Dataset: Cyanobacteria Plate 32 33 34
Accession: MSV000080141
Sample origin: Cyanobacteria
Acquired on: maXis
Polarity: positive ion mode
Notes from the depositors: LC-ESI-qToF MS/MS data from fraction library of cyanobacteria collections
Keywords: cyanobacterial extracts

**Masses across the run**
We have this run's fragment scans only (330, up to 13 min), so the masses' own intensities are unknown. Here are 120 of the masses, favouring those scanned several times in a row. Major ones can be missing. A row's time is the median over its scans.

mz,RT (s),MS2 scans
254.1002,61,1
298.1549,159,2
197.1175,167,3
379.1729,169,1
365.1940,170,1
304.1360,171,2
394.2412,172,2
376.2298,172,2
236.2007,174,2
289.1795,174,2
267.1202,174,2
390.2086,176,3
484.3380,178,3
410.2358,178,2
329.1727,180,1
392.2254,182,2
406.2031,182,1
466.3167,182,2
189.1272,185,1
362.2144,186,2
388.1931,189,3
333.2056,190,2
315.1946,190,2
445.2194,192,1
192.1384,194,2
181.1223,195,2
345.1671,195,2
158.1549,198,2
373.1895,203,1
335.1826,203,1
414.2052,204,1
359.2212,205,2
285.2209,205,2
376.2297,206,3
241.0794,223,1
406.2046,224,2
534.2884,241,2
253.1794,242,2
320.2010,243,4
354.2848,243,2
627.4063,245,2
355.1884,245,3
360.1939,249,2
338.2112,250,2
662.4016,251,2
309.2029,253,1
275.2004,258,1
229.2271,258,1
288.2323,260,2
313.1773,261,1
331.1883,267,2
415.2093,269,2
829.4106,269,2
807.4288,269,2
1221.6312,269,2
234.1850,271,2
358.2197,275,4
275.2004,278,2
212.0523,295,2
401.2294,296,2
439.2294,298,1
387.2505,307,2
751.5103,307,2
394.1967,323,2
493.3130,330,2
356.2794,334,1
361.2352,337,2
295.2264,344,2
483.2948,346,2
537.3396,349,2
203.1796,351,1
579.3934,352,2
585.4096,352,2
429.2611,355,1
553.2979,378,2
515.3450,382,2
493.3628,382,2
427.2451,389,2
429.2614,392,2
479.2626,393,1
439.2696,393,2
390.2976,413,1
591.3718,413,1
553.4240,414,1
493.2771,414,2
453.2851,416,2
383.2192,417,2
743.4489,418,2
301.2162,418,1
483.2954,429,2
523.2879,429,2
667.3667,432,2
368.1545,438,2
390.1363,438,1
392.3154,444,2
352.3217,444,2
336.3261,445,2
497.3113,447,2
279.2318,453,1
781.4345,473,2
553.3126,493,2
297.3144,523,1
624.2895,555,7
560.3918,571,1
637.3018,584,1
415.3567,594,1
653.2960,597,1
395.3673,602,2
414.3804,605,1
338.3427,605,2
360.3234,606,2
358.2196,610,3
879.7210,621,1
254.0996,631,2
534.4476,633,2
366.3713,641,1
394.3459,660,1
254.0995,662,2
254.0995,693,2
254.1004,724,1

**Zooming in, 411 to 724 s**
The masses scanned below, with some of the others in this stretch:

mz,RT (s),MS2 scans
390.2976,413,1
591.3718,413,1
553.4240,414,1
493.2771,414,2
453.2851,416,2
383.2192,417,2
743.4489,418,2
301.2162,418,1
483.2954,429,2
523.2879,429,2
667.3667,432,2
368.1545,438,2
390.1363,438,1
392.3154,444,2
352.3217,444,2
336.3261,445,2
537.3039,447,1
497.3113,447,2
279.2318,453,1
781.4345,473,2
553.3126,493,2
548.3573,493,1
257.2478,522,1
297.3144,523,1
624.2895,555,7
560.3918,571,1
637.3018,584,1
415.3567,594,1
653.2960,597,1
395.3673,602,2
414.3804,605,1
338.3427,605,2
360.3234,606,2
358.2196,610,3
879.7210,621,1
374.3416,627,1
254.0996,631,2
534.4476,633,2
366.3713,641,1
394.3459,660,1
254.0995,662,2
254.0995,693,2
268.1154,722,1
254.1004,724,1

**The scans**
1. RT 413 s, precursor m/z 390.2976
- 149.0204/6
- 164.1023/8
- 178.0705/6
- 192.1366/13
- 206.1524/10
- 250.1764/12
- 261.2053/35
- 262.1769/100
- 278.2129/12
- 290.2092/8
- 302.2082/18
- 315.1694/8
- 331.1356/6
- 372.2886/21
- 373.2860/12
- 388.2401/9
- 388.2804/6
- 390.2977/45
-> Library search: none. Candidate ion formulas, none certain: C22H41NNaO3+, score 0.12; C19H40N3O5+, score 0.11.

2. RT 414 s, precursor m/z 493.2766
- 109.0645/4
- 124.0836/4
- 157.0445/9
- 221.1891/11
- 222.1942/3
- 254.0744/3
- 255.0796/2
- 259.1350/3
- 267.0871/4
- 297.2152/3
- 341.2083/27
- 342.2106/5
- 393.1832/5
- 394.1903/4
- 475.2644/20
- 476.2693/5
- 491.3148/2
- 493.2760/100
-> C25H42NaO8+; most likely C25H42O8 as [M+Na]+. No structure assigned.
Chance of each structure for C25H42O8 [M+Na]+: CCCCCC(O)C=CC1C(=O)CC(O)C1CCCCCCC(=O)OC(CO)COC(C)=O, p=0.16; CCCCCC(O)C=CC1C(=O)CC(O)C1CCCCCCC(=O)OCC(CO)OC(C)=O, p=0.13; CCCCCC(O)C=CC1C(=O)CC(O)C1CCCCCCC(=O)OCC(O)COC(C)=O, p=0.10; not listed, p=0.61
Annotated peaks: 109.0645: C7H9O+; 221.1891: C15H25O+; 267.0871: C13H15O6+; 341.2083: C20H30NaO3+; 475.2644: C25H40NaO7+ loss of H2O; 493.2760: precursor

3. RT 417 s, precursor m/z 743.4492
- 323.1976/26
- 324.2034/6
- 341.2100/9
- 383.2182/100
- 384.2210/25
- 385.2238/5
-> Ion formula C44H64NaO8+; adduct and structure open.
Annotated peaks: 323.1976: C20H28NaO2+; 383.2182: C22H32NaO4+

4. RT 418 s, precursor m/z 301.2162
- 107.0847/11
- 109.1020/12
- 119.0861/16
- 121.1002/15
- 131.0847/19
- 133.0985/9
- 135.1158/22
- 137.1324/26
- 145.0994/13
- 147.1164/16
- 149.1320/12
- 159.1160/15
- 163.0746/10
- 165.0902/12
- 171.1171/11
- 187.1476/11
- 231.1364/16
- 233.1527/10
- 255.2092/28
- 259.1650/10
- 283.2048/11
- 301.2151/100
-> Ion formula C20H29O2+; adduct and structure open.
Annotated peaks: 107.0847: C8H11+; 109.1020: C8H13+; 119.0861: C9H11+; 121.1002: C9H13+; 131.0847: C10H11+; 135.1158: C10H15+; 137.1324: C10H17+; 147.1164: C11H15+; 149.1320: C11H17+; 159.1160: C12H15+; 163.0746: C10H11O2+; 165.0902: C10H13O2+; 171.1171: C13H15+; 187.1476: C14H19+; 231.1364: C15H19O2+ loss of C5H10; 233.1527: C15H21O2+ loss of C5H8; 255.2092: C19H27+ loss of CH2O2; 283.2048: C20H27O+ loss of H2O; 301.2151: precursor

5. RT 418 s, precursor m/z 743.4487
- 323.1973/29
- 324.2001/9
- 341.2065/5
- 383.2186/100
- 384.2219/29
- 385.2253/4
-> Ion formula C44H64NaO8+; adduct and structure open.
Annotated peaks: 323.1973: C20H28NaO2+; 341.2065: C20H30NaO3+; 383.2186: C22H32NaO4+

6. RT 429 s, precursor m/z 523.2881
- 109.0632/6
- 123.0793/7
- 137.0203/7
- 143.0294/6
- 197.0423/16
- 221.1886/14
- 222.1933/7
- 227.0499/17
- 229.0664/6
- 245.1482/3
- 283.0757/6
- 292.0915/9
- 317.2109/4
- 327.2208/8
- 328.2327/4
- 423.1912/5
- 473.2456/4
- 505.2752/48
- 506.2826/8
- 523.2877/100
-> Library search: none. No confident formula. Precursor loses H2O to 505.2752.

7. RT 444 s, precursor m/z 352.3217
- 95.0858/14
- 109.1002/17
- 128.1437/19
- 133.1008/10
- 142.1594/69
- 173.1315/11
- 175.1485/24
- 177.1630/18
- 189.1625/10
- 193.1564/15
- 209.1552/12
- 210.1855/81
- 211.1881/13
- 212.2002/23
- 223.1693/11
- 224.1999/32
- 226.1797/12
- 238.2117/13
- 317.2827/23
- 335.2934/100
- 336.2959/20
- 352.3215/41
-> C22H42NO2+; most likely C22H41NO2 as [M+H]+. No structure assigned.
Annotated peaks: 95.0858: C7H11+; 109.1002: C8H13+; 128.1437: C8H18N+; 133.1008: C10H13+; 142.1594: C9H20N+; 173.1315: C13H17+; 175.1485: C13H19+; 177.1630: C13H21+; 189.1625: C14H21+; 210.1855: C13H24NO+; 212.2002: C13H26NO+; 223.1693: C14H23O2+; 224.1999: C14H26NO+; 226.1797: C13H24NO2+; 317.2827: C22H37O+ loss of H2O + NH3; 335.2934: C22H39O2+ loss of NH3; 352.3215: precursor

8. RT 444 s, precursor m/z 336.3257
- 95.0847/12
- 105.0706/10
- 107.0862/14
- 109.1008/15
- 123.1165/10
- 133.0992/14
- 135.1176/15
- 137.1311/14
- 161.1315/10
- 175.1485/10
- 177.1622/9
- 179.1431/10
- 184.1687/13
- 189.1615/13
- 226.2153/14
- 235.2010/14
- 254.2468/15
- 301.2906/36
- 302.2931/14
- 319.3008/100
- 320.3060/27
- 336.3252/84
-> Best ion formula, uncertain: C22H42NO+.
Annotated peaks: 95.0847: C7H11+; 105.0706: C8H9+; 107.0862: C8H11+; 109.1008: C8H13+; 123.1165: C9H15+; 135.1176: C10H15+; 161.1315: C12H17+; 175.1485: C13H19+; 179.1431: C12H19O+; 184.1687: C11H22NO+; 226.2153: C14H28NO+; 254.2468: C16H32NO+ loss of C6H10; 301.2906: C22H37+ loss of H2O + NH3; 319.3008: C22H39O+ loss of NH3; 336.3252: precursor

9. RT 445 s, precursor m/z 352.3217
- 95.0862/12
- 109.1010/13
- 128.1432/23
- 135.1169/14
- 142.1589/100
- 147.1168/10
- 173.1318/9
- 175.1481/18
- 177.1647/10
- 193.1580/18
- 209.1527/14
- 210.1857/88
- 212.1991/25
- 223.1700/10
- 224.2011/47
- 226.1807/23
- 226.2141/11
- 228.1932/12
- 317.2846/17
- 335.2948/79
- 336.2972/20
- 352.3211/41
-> C22H42NO2+; most likely C22H41NO2 as [M+H]+. No structure assigned.
Annotated peaks: 95.0862: C7H11+; 109.1010: C8H13+; 128.1432: C8H18N+; 135.1169: C10H15+; 142.1589: C9H20N+; 147.1168: C11H15+; 173.1318: C13H17+; 175.1481: C13H19+; 177.1647: C13H21+; 193.1580: C13H21O+; 209.1527: C13H21O2+; 210.1857: C13H24NO+; 223.1700: C14H23O2+; 224.2011: C14H26NO+; 226.1807: C13H24NO2+; 317.2846: C22H37O+ loss of H2O + NH3; 335.2948: C22H39O2+ loss of NH3; 352.3211: precursor

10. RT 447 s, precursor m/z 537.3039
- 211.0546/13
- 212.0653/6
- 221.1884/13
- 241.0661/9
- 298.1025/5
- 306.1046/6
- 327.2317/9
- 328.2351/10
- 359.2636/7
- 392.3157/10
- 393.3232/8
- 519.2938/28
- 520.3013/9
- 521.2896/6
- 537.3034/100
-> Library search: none. No confident formula. Precursor loses H2O to 519.2938.

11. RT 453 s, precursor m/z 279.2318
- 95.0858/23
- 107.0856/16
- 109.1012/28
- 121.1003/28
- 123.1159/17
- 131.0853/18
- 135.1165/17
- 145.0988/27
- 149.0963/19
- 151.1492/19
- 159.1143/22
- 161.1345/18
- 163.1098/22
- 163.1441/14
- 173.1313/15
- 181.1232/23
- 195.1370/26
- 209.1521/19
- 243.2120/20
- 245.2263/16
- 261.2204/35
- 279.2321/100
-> Ion formula C18H31O2+; adduct and structure open.
Annotated peaks: 95.0858: C7H11+; 107.0856: C8H11+; 109.1012: C8H13+; 121.1003: C9H13+; 123.1159: C9H15+; 131.0853: C10H11+; 135.1165: C10H15+; 149.0963: C10H13O+; 151.1492: C11H19+; 181.1232: C11H17O2+ loss of C7H14; 195.1370: C12H19O2+ loss of C6H12; 209.1521: C13H21O2+ loss of C5H10; 243.2120: C18H27+ loss of 2 H2O; 261.2204: C18H29O+ loss of H2O; 279.2321: precursor

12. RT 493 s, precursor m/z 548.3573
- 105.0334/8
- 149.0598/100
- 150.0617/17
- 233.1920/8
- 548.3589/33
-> C31H50NO7+; most likely C31H46O7 as [M+NH4]+. No structure assigned.
Chance of each structure for C31H46O7 [M+NH4]+: CC(C)(C)CC(C)(C)c1ccc(OCCOCCOCCOCCOCCOC(=O)c2ccccc2)cc1 (in silico), p=0.16; CCCCCCCCc1ccc(OCCOCCOCCOCCOCCOC(=O)c2ccccc2)cc1, p=0.14; not listed, p=0.70
Annotated peaks: 105.0334: C7H5O+; 149.0598: C9H9O2+; 548.3589: precursor

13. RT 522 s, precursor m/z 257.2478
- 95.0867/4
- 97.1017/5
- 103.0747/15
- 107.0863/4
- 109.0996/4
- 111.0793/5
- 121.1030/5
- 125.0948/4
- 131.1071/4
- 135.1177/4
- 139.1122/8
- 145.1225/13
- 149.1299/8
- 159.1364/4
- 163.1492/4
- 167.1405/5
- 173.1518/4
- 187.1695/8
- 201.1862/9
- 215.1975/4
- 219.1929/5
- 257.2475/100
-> C16H33O2+; most likely C16H32O2 as [M+H]+. No structure assigned.
Chance of each structure for C16H32O2 [M+H]+: Methyl pentadecanoate, CCCCCCCCCCCCCCC(=O)OC, p=0.26; not listed, p=0.74
Annotated peaks: 97.1017: C7H13+; 103.0747: C5H11O2+; 107.0863: C8H11+; 111.0793: C7H11O+; 131.1071: C7H15O2+; 135.1177: C10H15+; 139.1122: C9H15O+; 145.1225: C8H17O2+; 187.1695: C11H23O2+ loss of C5H10; 201.1862: C12H25O2+ loss of C4H8; 257.2475: precursor

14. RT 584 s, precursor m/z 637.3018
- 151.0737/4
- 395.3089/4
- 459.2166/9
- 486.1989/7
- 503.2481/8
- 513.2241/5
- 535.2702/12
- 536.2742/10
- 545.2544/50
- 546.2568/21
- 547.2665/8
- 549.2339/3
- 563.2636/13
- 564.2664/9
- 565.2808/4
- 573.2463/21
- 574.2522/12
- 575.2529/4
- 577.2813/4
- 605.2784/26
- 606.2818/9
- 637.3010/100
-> C37H41N4O6+; most likely C37H40N4O6 as [M+H]+. No structure assigned.
Chance of each structure for C37H40N4O6 [M+H]+: C=Cc1c(C)c2cc3[nH]c(cc4nc(c(CC(=O)OC)c5nc(cc1[nH]2)C(C)=C5C(=O)OC)C(CCC(=O)OC)C4C)c(C)c3C=C, p=0.33; C=Cc1cc2cc3[nH]c(cc4nc(cc5nc(cc1[nH]2)C(C)=C5CCC(=O)OC)C(CCC(=O)OC)=C4C)c(C)c3CCC(=O)OC, p=0.03; not listed, p=0.64
Annotated peaks: 486.1989: C28H28N3O5+; 503.2481: C34H33NO3+•; 513.2241: C32H33O6+; 535.2702: C33H35N4O3+; 545.2544: C34H33N4O3+ loss of C3H8O3; 563.2636: C34H35N4O4+ loss of C3H6O2; 565.2808: C34H37N4O4+ loss of C3H4O2; 573.2463: C35H33N4O4+; 577.2813: C35H37N4O4+ loss of C2H4O2; 605.2784: C36H37N4O5+ loss of CH4O; 637.3010: precursor

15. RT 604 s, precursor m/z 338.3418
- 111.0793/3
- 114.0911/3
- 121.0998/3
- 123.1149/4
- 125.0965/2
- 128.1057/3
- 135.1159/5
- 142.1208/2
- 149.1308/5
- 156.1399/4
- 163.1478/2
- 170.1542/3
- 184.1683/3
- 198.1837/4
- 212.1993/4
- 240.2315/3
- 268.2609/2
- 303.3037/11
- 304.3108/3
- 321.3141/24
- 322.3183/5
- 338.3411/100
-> C22H44NO+; most likely C22H43NO as [M+H]+. No structure assigned.
Annotated peaks: 111.0793: C7H11O+; 114.0911: C6H12NO+; 125.0965: C8H13O+; 135.1159: C10H15+; 163.1478: C12H19+; 170.1542: C10H20NO+; 184.1683: C11H22NO+; 240.2315: C15H30NO+ loss of C7H14; 303.3037: C22H39+ loss of H2O + NH3; 321.3141: C22H41O+ loss of NH3; 338.3411: precursor

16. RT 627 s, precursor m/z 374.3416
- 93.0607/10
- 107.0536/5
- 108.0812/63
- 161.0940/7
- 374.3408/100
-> Ion formula C25H44NO+; adduct and structure open. Class: Benzene and substituted derivatives.
Chance of each structure for C25H43NO [M+H]+: N-(4-methylphenyl)octadecanamide, CCCCCCCCCCCCCCCCCC(=O)Nc1ccc(C)cc1, p=0.35; N-methyl-N-phenyloctadecanamide, CCCCCCCCCCCCCCCCCC(=O)N(C)c1ccccc1, p=0.04; not listed, p=0.61
Annotated peaks: 108.0812: C7H10N+; 374.3408: precursor

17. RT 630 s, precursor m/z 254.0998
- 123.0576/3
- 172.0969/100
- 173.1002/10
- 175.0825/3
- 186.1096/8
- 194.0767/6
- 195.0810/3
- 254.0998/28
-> C10H17NNaO5+; most likely C10H17NO5 as [M+Na]+. No structure assigned.
Chance of each structure for C10H17NO5 [M+Na]+: 2-[acetyl(2-acetyloxyethyl)amino]ethyl acetate, CC(=O)OCCN(CCOC(C)=O)C(C)=O, p=0.42; (2-acetamido-3-acetyloxybutyl) acetate, CC(=O)NC(COC(C)=O)C(C)OC(C)=O, p=0.04; CC(=O)OCC(COC(C)=O)N(C)C(C)=O (in silico), p=0.03; not listed, p=0.51
Annotated peaks: 172.0969: C8H14NO3+ loss of C2H3NaO2; 254.0998: precursor

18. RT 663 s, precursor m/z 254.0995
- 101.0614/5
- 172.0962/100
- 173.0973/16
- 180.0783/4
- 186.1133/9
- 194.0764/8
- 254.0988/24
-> C10H17NNaO5+; most likely C10H17NO5 as [M+Na]+. No structure assigned.
Chance of each structure for C10H17NO5 [M+Na]+: 2-[acetyl(2-acetyloxyethyl)amino]ethyl acetate, CC(=O)OCCN(CCOC(C)=O)C(C)=O, p=0.42; (2-acetamido-3-acetyloxybutyl) acetate, CC(=O)NC(COC(C)=O)C(C)OC(C)=O, p=0.04; CC(=O)OCC(COC(C)=O)N(C)C(C)=O (in silico), p=0.03; not listed, p=0.51
Annotated peaks: 172.0962: C8H14NO3+ loss of C2H3NaO2; 186.1133: C9H16NO3+ loss of CHNaO2; 254.0988: precursor

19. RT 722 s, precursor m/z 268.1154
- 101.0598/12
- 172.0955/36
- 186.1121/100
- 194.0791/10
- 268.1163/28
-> C11H19NNaO5+; most likely C11H19NO5 as [M+Na]+. No structure assigned.
Chance of each structure for C11H19NO5 [M+Na]+: CCC(=O)OCCN(CCOC(C)=O)C(C)=O (in silico), p=0.11; 2-[formyl(2-propanoyloxyethyl)amino]ethyl propanoate, CCC(=O)OCCN(C=O)CCOC(=O)CC, p=0.09; not listed, p=0.80
Annotated peaks: 101.0598: C5H9O2+; 172.0955: C6H15NNaO3+ loss of C5H4O2; 186.1121: C9H16NO3+ loss of C2H3NaO2; 194.0791: C8H13NNaO3+ loss of C3H6O2; 268.1163: precursor

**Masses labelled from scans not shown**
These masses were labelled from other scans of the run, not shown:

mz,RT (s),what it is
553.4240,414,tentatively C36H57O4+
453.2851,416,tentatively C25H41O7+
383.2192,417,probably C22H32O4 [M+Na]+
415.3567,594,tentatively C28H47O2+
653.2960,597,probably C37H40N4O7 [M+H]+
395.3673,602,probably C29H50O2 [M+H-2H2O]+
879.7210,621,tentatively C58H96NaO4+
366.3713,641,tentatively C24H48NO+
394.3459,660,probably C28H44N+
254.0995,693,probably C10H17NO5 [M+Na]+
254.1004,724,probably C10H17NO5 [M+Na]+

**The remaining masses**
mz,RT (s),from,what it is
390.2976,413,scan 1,unassigned
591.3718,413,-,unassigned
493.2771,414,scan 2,probably C25H42O8 [M+Na]+
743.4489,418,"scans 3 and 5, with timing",probably [2M+Na]+ of the molecule that gives 383.2192 (C22H32O4)
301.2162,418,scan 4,C20H29O2+
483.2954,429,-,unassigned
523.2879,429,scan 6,unassigned
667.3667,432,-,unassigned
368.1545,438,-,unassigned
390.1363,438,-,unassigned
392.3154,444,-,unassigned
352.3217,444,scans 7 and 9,probably C22H41NO2 [M+H]+
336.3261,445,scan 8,tentatively C22H42NO+
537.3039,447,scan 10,unassigned
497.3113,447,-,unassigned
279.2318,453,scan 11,C18H31O2+
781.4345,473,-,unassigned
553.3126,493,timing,probably [M+Na]+ of the molecule that gives 548.3573 (C31H46O7)
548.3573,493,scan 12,probably C31H46O7 [M+NH4]+
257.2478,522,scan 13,probably C16H32O2 [M+H]+
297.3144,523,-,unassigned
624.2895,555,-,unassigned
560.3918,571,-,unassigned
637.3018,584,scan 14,probably C37H40N4O6 [M+H]+
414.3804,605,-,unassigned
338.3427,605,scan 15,probably C22H43NO [M+H]+
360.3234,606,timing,probably [M+Na]+ of the molecule that gives 338.3427 (C22H43NO)
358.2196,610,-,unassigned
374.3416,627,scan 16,C25H44NO+
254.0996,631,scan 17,probably C10H17NO5 [M+Na]+
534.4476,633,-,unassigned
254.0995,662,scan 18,probably C10H17NO5 [M+Na]+
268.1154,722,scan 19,probably C11H19NO5 [M+Na]+

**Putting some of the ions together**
- At 417 s, 2 masses probably come from one molecule, C22H32O4: 383.2192 [M+Na]+ and 743.4489 [2M+Na]+.
- At 493 s, 2 masses probably come from one molecule, C31H46O7: 548.3573 [M+NH4]+ and 553.3126 [M+Na]+.
- At 605 s, 2 masses probably come from one molecule, C22H43NO: 338.3427 [M+H]+ and 360.3234 [M+Na]+.